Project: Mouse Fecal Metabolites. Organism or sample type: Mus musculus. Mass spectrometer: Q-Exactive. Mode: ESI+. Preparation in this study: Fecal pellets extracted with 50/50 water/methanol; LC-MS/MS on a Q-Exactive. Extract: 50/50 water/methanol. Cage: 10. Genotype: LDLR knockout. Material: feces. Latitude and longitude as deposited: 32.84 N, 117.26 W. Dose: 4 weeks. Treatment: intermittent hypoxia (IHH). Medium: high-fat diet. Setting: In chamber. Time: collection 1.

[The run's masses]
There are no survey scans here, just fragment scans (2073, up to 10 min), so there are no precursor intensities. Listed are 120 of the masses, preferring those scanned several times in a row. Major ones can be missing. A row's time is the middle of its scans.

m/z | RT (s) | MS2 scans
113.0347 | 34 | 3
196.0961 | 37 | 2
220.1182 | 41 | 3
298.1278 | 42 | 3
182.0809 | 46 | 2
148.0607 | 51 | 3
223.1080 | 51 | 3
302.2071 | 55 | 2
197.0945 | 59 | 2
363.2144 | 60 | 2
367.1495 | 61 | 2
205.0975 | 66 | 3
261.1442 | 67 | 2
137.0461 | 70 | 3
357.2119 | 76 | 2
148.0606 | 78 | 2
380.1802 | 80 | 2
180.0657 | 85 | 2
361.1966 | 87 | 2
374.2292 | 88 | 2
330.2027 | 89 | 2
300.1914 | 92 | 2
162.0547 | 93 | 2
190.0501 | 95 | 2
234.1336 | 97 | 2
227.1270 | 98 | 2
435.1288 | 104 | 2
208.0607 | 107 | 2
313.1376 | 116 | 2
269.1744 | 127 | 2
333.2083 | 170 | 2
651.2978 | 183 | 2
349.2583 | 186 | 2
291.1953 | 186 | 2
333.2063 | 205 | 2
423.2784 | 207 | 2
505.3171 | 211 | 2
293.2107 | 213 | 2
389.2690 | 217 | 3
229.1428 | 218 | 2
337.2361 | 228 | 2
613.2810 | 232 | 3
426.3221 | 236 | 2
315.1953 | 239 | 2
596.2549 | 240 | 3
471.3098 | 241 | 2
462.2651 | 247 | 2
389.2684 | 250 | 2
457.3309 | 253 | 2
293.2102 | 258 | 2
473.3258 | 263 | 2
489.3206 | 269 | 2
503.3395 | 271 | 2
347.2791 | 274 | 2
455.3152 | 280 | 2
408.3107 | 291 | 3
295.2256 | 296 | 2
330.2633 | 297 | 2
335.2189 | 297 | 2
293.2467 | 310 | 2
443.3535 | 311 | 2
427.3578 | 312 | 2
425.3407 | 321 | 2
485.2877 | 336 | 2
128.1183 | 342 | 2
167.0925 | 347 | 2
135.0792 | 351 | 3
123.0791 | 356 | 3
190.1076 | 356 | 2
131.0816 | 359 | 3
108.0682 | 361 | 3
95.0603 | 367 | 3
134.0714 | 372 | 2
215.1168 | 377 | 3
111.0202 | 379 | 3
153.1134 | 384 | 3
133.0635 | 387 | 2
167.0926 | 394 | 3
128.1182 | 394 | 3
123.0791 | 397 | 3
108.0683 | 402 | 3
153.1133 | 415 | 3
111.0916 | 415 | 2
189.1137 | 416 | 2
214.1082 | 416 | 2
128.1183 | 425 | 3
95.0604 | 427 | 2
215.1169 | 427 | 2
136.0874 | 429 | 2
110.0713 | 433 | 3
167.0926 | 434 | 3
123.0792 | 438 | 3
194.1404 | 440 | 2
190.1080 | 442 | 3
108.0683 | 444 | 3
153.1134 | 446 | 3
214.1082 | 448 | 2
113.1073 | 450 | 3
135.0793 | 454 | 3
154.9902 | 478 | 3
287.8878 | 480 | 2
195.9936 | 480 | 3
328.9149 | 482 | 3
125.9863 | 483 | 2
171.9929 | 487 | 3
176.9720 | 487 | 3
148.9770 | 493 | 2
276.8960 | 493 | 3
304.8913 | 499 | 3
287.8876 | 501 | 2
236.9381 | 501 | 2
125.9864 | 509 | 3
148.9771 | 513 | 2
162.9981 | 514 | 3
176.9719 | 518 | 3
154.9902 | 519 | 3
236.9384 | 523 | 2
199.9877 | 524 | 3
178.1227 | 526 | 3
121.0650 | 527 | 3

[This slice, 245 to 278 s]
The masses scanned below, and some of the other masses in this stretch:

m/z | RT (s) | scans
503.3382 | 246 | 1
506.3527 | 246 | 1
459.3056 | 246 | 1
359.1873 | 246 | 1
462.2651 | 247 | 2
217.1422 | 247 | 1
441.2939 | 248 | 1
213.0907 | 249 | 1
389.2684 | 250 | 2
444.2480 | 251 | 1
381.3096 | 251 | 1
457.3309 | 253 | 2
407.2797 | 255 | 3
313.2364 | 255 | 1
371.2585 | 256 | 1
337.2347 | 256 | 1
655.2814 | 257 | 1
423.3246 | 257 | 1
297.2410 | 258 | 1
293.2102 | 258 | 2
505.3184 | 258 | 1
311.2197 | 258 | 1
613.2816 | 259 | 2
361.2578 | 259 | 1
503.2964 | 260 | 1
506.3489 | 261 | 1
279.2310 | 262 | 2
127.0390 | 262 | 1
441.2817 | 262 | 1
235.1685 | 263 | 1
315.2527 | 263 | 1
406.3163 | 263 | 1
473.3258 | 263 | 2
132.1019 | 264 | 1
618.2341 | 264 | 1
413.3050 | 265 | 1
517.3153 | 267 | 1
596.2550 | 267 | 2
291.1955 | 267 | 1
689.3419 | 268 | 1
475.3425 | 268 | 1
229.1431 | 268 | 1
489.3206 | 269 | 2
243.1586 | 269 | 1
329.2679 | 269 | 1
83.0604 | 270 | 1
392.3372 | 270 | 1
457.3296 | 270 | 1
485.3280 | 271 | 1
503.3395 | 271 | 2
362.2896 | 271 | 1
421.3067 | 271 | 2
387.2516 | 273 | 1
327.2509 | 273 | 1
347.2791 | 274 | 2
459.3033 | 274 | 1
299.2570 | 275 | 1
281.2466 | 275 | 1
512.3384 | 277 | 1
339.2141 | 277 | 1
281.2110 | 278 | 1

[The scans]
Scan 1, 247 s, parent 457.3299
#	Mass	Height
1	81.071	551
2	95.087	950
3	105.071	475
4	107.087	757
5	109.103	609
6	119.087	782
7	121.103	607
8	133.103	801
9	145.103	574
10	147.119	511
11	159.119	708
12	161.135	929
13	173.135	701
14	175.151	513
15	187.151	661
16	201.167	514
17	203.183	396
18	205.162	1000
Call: The ion is C29H45O4+. A better scan would help confirm this. Much of the strong signal is not assigned to this ion.

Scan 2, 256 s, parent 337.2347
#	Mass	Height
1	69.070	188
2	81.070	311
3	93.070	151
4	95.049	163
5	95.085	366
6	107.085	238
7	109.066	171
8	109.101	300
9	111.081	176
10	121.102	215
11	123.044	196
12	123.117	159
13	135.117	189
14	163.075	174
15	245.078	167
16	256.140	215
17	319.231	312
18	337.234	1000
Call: By mass alone: 135.117 C10H15+, 123.117 C9H15+, 109.101 C8H13+, 109.066 C7H9O+, 107.085 C8H11+, 95.085 C7H11+, 93.070 C7H9+, 81.070 C6H9+, 69.070 C5H9+.

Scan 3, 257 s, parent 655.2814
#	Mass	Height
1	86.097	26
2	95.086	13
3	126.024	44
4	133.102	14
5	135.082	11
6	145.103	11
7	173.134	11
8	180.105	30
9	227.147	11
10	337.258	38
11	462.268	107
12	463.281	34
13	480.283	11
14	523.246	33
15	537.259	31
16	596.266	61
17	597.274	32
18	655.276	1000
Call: By mass alone: 135.082 C9H11O+, 133.102 C10H13+, 95.086 C7H11+, 86.097 C5H12N+. Possible markers: 86.097 (leucine or isoleucine immonium).

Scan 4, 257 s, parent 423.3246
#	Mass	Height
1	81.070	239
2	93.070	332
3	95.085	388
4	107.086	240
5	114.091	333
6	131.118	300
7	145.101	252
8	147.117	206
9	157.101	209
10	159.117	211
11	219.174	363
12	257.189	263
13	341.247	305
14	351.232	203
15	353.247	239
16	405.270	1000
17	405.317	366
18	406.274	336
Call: Ion C24H43N2O4+, likely [M+H]+ of C24H42N2O4; structure open. A better scan would help confirm this.
Peak formulas, by exact mass: m/z 341.247 C23H33O2+; m/z 219.174 C15H23O+; m/z 159.117 C12H15+; m/z 157.101 C12H13+; m/z 147.117 C11H15+; m/z 145.101 C11H13+; m/z 131.118 C6H15N2O+; m/z 114.091 C6H12NO+; m/z 107.086 C8H11+; m/z 95.085 C7H11+; m/z 93.070 C7H9+; m/z 81.070 C6H9+

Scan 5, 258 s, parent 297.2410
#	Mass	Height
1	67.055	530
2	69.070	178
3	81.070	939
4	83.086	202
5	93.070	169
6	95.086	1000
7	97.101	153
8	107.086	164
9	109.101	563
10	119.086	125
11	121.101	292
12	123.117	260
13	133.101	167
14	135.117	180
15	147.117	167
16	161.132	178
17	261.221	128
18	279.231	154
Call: Tentatively the lipid FA 18:1;O2 (C18H34O4, [M+H-H2O]+).
Peak formulas, by exact mass: m/z 279.231 C18H31O2+; m/z 261.221 C18H29O+; m/z 161.132 C12H17+; m/z 147.117 C11H15+; m/z 135.117 C10H15+; m/z 133.101 C10H13+; m/z 123.117 C9H15+; m/z 119.086 C9H11+; m/z 109.101 C8H13+; m/z 107.086 C8H11+; m/z 97.101 C7H13+; m/z 95.086 C7H11+; m/z 93.070 C7H9+; m/z 83.086 C6H11+; m/z 81.070 C6H9+; m/z 69.070 C5H9+; m/z 67.055 C5H7+

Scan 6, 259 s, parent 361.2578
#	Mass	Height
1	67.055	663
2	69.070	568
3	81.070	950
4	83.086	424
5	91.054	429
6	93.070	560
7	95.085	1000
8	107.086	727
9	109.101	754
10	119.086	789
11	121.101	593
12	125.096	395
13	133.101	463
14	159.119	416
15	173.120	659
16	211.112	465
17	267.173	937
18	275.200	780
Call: Tentatively the lipid FA 18:1;O4 methyl ester (C19H36O6, [M+H]+).
Peak formulas, by exact mass: m/z 275.200 C18H27O2+; m/z 133.101 C10H13+; m/z 125.096 C8H13O+; m/z 119.086 C9H11+; m/z 109.101 C8H13+; m/z 107.086 C8H11+; m/z 95.085 C7H11+; m/z 93.070 C7H9+; m/z 91.054 C7H7+; m/z 83.086 C6H11+; m/z 81.070 C6H9+; m/z 69.070 C5H9+; m/z 67.055 C5H7+

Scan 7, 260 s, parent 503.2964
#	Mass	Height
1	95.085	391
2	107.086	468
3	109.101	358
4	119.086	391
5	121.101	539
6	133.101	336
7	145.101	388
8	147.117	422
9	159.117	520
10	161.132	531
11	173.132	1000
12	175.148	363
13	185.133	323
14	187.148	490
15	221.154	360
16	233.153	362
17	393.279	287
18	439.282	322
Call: Ion formula probably C29H43O7+. A better scan would help confirm this.
Peak formulas, by exact mass: m/z 439.282 C28H39O4+; m/z 393.279 C27H37O2+; m/z 233.153 C15H21O2+; m/z 221.154 C14H21O2+; m/z 187.148 C14H19+; m/z 185.133 C14H17+; m/z 175.148 C13H19+; m/z 173.132 C13H17+; m/z 161.132 C12H17+; m/z 159.117 C12H15+; m/z 147.117 C11H15+; m/z 145.101 C11H13+; m/z 133.101 C10H13+; m/z 119.086 C9H11+; m/z 109.101 C8H13+; m/z 107.086 C8H11+; m/z 95.085 C7H11+

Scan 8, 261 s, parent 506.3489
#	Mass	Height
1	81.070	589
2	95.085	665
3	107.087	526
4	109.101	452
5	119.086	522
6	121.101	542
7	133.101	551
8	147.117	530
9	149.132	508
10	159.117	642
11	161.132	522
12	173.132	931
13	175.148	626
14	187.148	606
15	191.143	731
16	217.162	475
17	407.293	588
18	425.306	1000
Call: Ion formula probably C29H48NO6+. A better scan would help confirm this.
Peak formulas, by exact mass: m/z 425.306 C28H41O3+; m/z 407.293 C28H39O2+; m/z 191.143 C13H19O+; m/z 187.148 C14H19+; m/z 175.148 C13H19+; m/z 173.132 C13H17+; m/z 161.132 C12H17+; m/z 159.117 C12H15+; m/z 149.132 C11H17+; m/z 147.117 C11H15+; m/z 133.101 C10H13+; m/z 119.086 C9H11+; m/z 109.101 C8H13+; m/z 107.087 C8H11+; m/z 95.085 C7H11+; m/z 81.070 C6H9+

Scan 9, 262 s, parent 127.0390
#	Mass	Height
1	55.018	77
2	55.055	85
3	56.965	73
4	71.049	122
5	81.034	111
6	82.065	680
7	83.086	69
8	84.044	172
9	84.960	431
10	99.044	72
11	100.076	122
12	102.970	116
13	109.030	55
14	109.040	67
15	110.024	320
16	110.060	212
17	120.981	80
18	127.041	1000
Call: Precursor loses CO to 99.044, CH2O2 to 81.034. By mass alone: 109.030 C6H5O2+, 55.055 C4H7+, 55.018 C3H3O+.

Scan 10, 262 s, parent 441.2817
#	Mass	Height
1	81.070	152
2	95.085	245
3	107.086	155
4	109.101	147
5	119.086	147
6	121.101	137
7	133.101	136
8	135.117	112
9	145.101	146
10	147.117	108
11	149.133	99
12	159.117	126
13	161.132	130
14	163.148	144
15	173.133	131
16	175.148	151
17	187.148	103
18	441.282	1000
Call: Ion formula probably C24H41O7+. This ion alone may not settle the call.
Peak formulas, by exact mass: m/z 441.282 C24H41O7+ precursor; m/z 187.148 C14H19+; m/z 175.148 C13H19+; m/z 173.133 C13H17+; m/z 163.148 C12H19+; m/z 161.132 C12H17+; m/z 159.117 C12H15+; m/z 149.133 C11H17+; m/z 147.117 C11H15+; m/z 145.101 C11H13+; m/z 135.117 C10H15+; m/z 133.101 C10H13+; m/z 119.086 C9H11+; m/z 109.101 C8H13+; m/z 107.086 C8H11+; m/z 95.085 C7H11+; m/z 81.070 C6H9+

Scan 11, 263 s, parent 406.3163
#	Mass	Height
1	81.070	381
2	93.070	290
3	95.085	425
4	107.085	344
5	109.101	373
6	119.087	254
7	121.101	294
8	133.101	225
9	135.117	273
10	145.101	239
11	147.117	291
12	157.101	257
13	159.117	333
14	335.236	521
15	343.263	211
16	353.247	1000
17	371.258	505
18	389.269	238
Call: Ion formula probably C21H44NO6+. This ion alone may not settle the call.
Peak formulas, by exact mass: m/z 159.117 C12H15+; m/z 157.101 C12H13+; m/z 147.117 C11H15+; m/z 145.101 C11H13+; m/z 135.117 C10H15+; m/z 133.101 C10H13+; m/z 109.101 C8H13+; m/z 107.085 C8H11+; m/z 95.085 C7H11+; m/z 93.070 C7H9+; m/z 81.070 C6H9+

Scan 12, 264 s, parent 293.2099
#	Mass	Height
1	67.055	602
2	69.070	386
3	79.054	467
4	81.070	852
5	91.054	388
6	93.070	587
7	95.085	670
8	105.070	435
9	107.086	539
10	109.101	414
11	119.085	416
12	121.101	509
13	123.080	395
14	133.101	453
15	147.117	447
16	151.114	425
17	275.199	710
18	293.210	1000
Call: The ion is C18H29O3+. Class: Fatty Acyls.
Peak formulas, by exact mass: m/z 293.210 C18H29O3+ precursor; m/z 275.199 C18H27O2+; m/z 147.117 C11H15+; m/z 133.101 C10H13+; m/z 123.080 C8H11O+; m/z 119.085 C9H11+; m/z 109.101 C8H13+; m/z 107.086 C8H11+; m/z 105.070 C8H9+; m/z 95.085 C7H11+; m/z 93.070 C7H9+; m/z 91.054 C7H7+; m/z 81.070 C6H9+; m/z 79.054 C6H7+; m/z 69.070 C5H9+; m/z 67.055 C5H7+

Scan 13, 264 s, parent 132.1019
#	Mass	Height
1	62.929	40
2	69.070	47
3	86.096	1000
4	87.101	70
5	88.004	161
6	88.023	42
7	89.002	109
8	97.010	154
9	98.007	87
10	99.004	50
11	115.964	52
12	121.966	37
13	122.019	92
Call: Ion C6H14NO2+, likely [M+H]+ of C6H13NO2; structure open. Class: Carboxylic acids and derivatives.
Peak formulas, by exact mass: m/z 86.096 C5H12N+; m/z 69.070 C5H9+
Possible structures for C6H13NO2 [M+H]+ (probability): Leucine, CC(C)CC(N)C(=O)O (13%); Isoleucine, CCC(C)C(N)C(=O)O (6%); Norleucine, CCCCC(N)C(=O)O (4%); none of these (77%)

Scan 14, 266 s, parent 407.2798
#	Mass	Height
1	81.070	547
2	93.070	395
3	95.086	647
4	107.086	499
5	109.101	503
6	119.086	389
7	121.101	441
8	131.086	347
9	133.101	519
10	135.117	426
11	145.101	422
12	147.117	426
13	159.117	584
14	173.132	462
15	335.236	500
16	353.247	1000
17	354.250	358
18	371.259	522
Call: Ion C24H39O5+, likely [M+H]+ of C24H38O5; structure open. Class: Steroids and steroid derivatives.
Peak formulas, by exact mass: m/z 371.259 C24H35O3+; m/z 353.247 C24H33O2+; m/z 335.236 C24H31O+; m/z 173.132 C13H17+; m/z 159.117 C12H15+; m/z 147.117 C11H15+; m/z 145.101 C11H13+; m/z 135.117 C10H15+; m/z 133.101 C10H13+; m/z 131.086 C10H11+; m/z 119.086 C9H11+; m/z 109.101 C8H13+; m/z 107.086 C8H11+; m/z 95.086 C7H11+; m/z 93.070 C7H9+; m/z 81.070 C6H9+
Possible structures for C24H38O5 [M+H]+ (probability): CC(CCC(=O)O)C1CCC2C3C(=O)C(O)C4CC(O)CCC4(C)C3CCC12C (14%); 3alpha,12beta-Dihydroxy-11-oxo-5beta-cholan-24-oic Acid, CC(CCC(=O)O)C1CCC2C3CCC4CC(O)CCC4(C)C3C(=O)C(O)C12C (6%); 7-Ketodeoxycholic acid, CC(CCC(=O)O)C1CCC2C3C(=O)CC4CC(O)CCC4(C)C3CC(O)C12C (4%); CC(CCC(=O)O)C1CCC2C3CCC4CC(O)CCC4(C)C3CC(=O)OC12C (4%); none of these (72%)

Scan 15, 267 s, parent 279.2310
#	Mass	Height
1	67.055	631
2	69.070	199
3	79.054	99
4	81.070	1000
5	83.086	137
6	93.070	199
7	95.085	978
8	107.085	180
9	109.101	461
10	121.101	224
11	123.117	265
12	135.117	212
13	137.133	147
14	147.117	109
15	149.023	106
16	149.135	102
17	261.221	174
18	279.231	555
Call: Elutes with scan 5, and the two masses fit one molecule, C18H34O4, as [M+H-H2O]+ there and [M+H-2H2O]+ here. So this ion is probably C18H31O2+.
Peak formulas, by exact mass: m/z 279.231 C18H31O2+ precursor; m/z 261.221 C18H29O+; m/z 147.117 C11H15+; m/z 137.133 C10H17+; m/z 135.117 C10H15+; m/z 123.117 C9H15+; m/z 109.101 C8H13+; m/z 107.085 C8H11+; m/z 95.085 C7H11+; m/z 93.070 C7H9+; m/z 83.086 C6H11+; m/z 81.070 C6H9+; m/z 79.054 C6H7+; m/z 69.070 C5H9+; m/z 67.055 C5H7+

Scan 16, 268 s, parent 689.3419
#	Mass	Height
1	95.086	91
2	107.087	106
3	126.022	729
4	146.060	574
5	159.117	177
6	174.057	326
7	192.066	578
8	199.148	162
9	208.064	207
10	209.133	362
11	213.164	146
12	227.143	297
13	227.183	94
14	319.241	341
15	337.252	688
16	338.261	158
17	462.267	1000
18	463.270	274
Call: By mass alone: 159.117 C12H15+, 107.087 C8H11+, 95.086 C7H11+.

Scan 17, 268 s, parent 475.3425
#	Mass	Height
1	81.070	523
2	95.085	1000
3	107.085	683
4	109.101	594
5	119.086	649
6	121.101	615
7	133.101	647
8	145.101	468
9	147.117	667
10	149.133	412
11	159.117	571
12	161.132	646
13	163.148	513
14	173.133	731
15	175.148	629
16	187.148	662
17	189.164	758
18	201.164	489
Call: Level 3: related to the [M+H]+ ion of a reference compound, CC(C(O)C=CC(C)(C)O)C1CCC2(C)C3C(=O)C=C4C(CCC(O)C4(C)C)C3(C)CCC12C, with +O -CH2 (+1.9793 Da). Ion C29H47O5+, neutral C29H46O5. Treat the relationship as a lead only.
Peak formulas, by exact mass: m/z 201.164 C15H21+; m/z 189.164 C14H21+; m/z 187.148 C14H19+; m/z 175.148 C13H19+; m/z 173.133 C13H17+; m/z 163.148 C12H19+; m/z 161.132 C12H17+; m/z 159.117 C12H15+; m/z 149.133 C11H17+; m/z 147.117 C11H15+; m/z 145.101 C11H13+; m/z 133.101 C10H13+; m/z 119.086 C9H11+; m/z 109.101 C8H13+; m/z 107.085 C8H11+; m/z 95.085 C7H11+; m/z 81.070 C6H9+

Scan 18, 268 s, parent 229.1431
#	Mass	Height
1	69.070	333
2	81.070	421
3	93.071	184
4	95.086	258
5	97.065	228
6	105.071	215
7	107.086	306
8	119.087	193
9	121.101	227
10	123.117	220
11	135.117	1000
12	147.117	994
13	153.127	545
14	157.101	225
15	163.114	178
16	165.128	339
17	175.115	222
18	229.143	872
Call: Precursor loses CH2O2 + H2O to 165.128. By mass alone: 135.117 C10H15+, 123.117 C9H15+, 107.086 C8H11+, 95.086 C7H11+, 93.071 C7H9+, 81.070 C6H9+, 69.070 C5H9+.

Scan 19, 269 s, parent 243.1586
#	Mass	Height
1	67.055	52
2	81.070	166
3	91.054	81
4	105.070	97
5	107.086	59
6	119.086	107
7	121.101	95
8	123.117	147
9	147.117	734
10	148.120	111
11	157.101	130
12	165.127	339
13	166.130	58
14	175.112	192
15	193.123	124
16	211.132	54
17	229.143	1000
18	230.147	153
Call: Tentatively the lipid FA 12:2;O2 methyl ester (C13H22O4, [M+H]+).
Peak formulas, by exact mass: m/z 229.143 C12H21O4+; m/z 211.132 C12H19O3+; m/z 193.123 C12H17O2+; m/z 175.112 C12H15O+; m/z 165.127 C11H17O+; m/z 157.101 C12H13+; m/z 147.117 C11H15+; m/z 123.117 C9H15+; m/z 119.086 C9H11+; m/z 107.086 C8H11+; m/z 105.070 C8H9+; m/z 91.054 C7H7+; m/z 81.070 C6H9+; m/z 67.055 C5H7+

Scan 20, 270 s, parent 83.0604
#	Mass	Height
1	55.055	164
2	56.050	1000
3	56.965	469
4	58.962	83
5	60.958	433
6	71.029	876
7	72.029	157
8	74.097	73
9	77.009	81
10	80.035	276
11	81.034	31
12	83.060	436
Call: The ion is C4H7N2+. A better scan would help confirm this. Much of the strong signal is not assigned to this ion.

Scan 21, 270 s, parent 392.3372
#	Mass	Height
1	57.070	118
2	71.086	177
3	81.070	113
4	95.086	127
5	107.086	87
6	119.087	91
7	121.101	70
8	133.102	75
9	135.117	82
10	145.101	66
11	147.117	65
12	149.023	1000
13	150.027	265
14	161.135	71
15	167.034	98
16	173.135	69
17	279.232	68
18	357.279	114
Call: By mass alone: 147.117 C11H15+, 145.101 C11H13+, 135.117 C10H15+, 133.102 C10H13+, 107.086 C8H11+, 95.086 C7H11+, 81.070 C6H9+, 71.086 C5H11+, 57.070 C4H9+.

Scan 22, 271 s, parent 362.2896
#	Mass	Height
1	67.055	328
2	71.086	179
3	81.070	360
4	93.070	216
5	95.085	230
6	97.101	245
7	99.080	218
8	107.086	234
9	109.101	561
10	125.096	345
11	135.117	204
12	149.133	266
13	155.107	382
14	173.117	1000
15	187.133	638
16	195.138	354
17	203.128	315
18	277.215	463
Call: Ion C19H40NO5+, likely [M+NH4]+ of C19H36O5; structure open. Class: Fatty Acyls.
Peak formulas, by exact mass: m/z 277.215 C18H29O2+; m/z 203.128 C10H19O4+; m/z 195.138 C12H19O2+; m/z 187.133 C10H19O3+; m/z 173.117 C9H17O3+; m/z 155.107 C9H15O2+; m/z 149.133 C11H17+; m/z 135.117 C10H15+; m/z 125.096 C8H13O+; m/z 109.101 C8H13+; m/z 107.086 C8H11+; m/z 99.080 C6H11O+; m/z 97.101 C7H13+; m/z 95.085 C7H11+; m/z 93.070 C7H9+; m/z 81.070 C6H9+; m/z 71.086 C5H11+; m/z 67.055 C5H7+

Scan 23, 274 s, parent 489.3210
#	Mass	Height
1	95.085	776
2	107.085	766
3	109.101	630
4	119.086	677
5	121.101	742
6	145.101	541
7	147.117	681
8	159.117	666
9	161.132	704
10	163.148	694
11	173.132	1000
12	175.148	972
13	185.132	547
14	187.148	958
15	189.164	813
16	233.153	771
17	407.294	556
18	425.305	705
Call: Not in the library, but it fragments like ilexgeninA (CC1CCC2(C(=O)O)CCC3(C)C(=CCC4C5(C)CCC(O)C(C)(C(=O)O)C5CCC43C)C2C1(C)O) offset by -14.0157 = -CH2. Ion C29H45O6+, neutral C29H44O6. The link is tentative.
Peak formulas, by exact mass: m/z 425.305 C28H41O3+; m/z 407.294 C28H39O2+; m/z 233.153 C15H21O2+; m/z 189.164 C14H21+; m/z 187.148 C14H19+; m/z 185.132 C14H17+; m/z 175.148 C13H19+; m/z 173.132 C13H17+; m/z 163.148 C12H19+; m/z 161.132 C12H17+; m/z 159.117 C12H15+; m/z 147.117 C11H15+; m/z 145.101 C11H13+; m/z 119.086 C9H11+; m/z 109.101 C8H13+; m/z 107.085 C8H11+; m/z 95.085 C7H11+

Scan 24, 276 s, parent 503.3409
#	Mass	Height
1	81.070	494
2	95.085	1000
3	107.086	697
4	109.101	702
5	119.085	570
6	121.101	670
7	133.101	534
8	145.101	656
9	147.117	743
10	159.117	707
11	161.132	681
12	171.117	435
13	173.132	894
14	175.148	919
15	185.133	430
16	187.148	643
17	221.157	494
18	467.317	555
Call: Level 3: C30H46O6 | [M+H]+ | ilexgeninA or isomer | C1(C)CCC2(C(=O)O)CCC3(C)C(=CCC4C5(C)CCC(O)C(C)(C(=O)O)C5CCC43C)C2C1(C)O. (Lipids and lipid-like molecules > Prenol lipids).
Peak formulas, by exact mass: m/z 467.317 C30H43O4+; m/z 187.148 C14H19+; m/z 185.133 C14H17+; m/z 175.148 C13H19+; m/z 173.132 C13H17+; m/z 171.117 C13H15+; m/z 161.132 C12H17+; m/z 159.117 C12H15+; m/z 147.117 C11H15+; m/z 145.101 C11H13+; m/z 133.101 C10H13+; m/z 119.085 C9H11+; m/z 109.101 C8H13+; m/z 107.086 C8H11+; m/z 95.085 C7H11+; m/z 81.070 C6H9+

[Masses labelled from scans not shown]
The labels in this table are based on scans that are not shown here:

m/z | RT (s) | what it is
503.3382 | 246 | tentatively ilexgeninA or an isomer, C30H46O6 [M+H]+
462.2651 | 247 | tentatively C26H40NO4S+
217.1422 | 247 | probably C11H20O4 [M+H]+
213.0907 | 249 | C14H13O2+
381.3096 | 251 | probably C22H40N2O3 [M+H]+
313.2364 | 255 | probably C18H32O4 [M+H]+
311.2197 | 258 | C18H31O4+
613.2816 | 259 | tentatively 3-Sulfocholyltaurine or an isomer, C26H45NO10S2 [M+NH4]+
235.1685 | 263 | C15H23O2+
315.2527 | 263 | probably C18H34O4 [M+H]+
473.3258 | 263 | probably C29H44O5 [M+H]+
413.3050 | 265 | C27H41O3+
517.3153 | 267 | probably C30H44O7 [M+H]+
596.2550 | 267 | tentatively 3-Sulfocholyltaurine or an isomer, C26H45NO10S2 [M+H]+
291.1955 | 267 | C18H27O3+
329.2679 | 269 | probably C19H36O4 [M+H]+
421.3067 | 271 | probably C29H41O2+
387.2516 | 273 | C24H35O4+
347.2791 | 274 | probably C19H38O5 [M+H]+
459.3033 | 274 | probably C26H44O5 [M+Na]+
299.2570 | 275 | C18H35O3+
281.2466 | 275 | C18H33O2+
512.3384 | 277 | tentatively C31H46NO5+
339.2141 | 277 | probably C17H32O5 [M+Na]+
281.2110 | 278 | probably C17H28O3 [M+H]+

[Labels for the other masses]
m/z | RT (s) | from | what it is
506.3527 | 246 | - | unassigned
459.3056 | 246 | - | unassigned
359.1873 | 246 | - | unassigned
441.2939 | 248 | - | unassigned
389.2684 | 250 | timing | probably [M+H-H2O]+ of the molecule that gives 407.2797 (C24H38O5)
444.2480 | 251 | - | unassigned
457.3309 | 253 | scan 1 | probably C29H45O4+ (the spectrum may be mixed)
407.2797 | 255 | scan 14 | probably C24H38O5 [M+H]+
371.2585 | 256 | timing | probably [M+H-2H2O]+ of the molecule that gives 407.2797 (C24H38O5)
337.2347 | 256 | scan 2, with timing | probably [M+Na]+ of the molecule that gives 297.2410 (tentatively FA 18:1;O2)
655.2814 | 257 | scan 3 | unassigned
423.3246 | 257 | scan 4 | probably C24H42N2O4 [M+H]+
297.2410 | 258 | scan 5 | tentatively FA 18:1;O2, C18H34O4 [M+H-H2O]+
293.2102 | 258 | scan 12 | C18H29O3+
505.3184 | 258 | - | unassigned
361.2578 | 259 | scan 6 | tentatively FA 18:1;O4 methyl ester, C19H36O6 [M+H]+
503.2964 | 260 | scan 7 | tentatively C29H43O7+
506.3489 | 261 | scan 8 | tentatively C29H48NO6+
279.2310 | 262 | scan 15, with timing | probably [M+H-2H2O]+ of the molecule that gives 297.2410 (tentatively FA 18:1;O2)
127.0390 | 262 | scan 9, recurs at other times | unassigned (perhaps background, or a peak's tail)
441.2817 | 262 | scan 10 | tentatively C24H41O7+
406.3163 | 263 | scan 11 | tentatively C21H44NO6+
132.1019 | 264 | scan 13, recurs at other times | probably C6H13NO2 [M+H]+ (perhaps background, or a peak's tail)
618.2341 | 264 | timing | probably [M+Na]+ of the molecule that gives 596.2550 (tentatively 3-Sulfocholyltaurine or an isomer)
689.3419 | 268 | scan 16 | unassigned
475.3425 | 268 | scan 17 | probably C29H46O5 [M+H]+
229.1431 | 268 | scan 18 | unassigned
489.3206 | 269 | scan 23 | C29H45O6+
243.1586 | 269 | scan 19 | tentatively FA 12:2;O2 methyl ester, C13H22O4 [M+H]+
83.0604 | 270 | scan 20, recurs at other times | probably C4H7N2+ (the spectrum may be mixed) (perhaps background, or a peak's tail)
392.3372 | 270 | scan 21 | unassigned
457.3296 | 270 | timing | probably [M+H-H2O]+ of the molecule that gives 475.3425 (C29H46O5)
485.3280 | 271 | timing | probably [M+H-H2O]+ of the molecule that gives 503.3395 (tentatively ilexgeninA or an isomer)
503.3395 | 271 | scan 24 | tentatively ilexgeninA or an isomer, C30H46O6 [M+H]+
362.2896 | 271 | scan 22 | probably C19H36O5 [M+NH4]+
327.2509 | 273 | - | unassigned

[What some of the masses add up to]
- At 255 s, 3 masses probably come from one molecule, C24H38O5: 407.2797 [M+H]+, 389.2684 [M+H-H2O]+ and 371.2585 [M+H-2H2O]+.
- At 258 s, 3 masses probably come from one molecule, tentatively FA 18:1;O2 (C18H34O4): 297.2410 [M+H-H2O]+, 337.2347 [M+Na]+ and 279.2310 [M+H-2H2O]+.
- At 267 s, 2 masses probably come from one molecule, tentatively 3-Sulfocholyltaurine or an isomer (C26H45NO10S2): 596.2550 [M+H]+ and 618.2341 [M+Na]+.
- At 268 s, 2 masses probably come from one molecule, C29H46O5: 475.3425 [M+H]+ and 457.3296 [M+H-H2O]+.
- At 271 s, 2 masses probably come from one molecule, tentatively ilexgeninA or an isomer (C30H46O6): 503.3395 [M+H]+ and 485.3280 [M+H-H2O]+.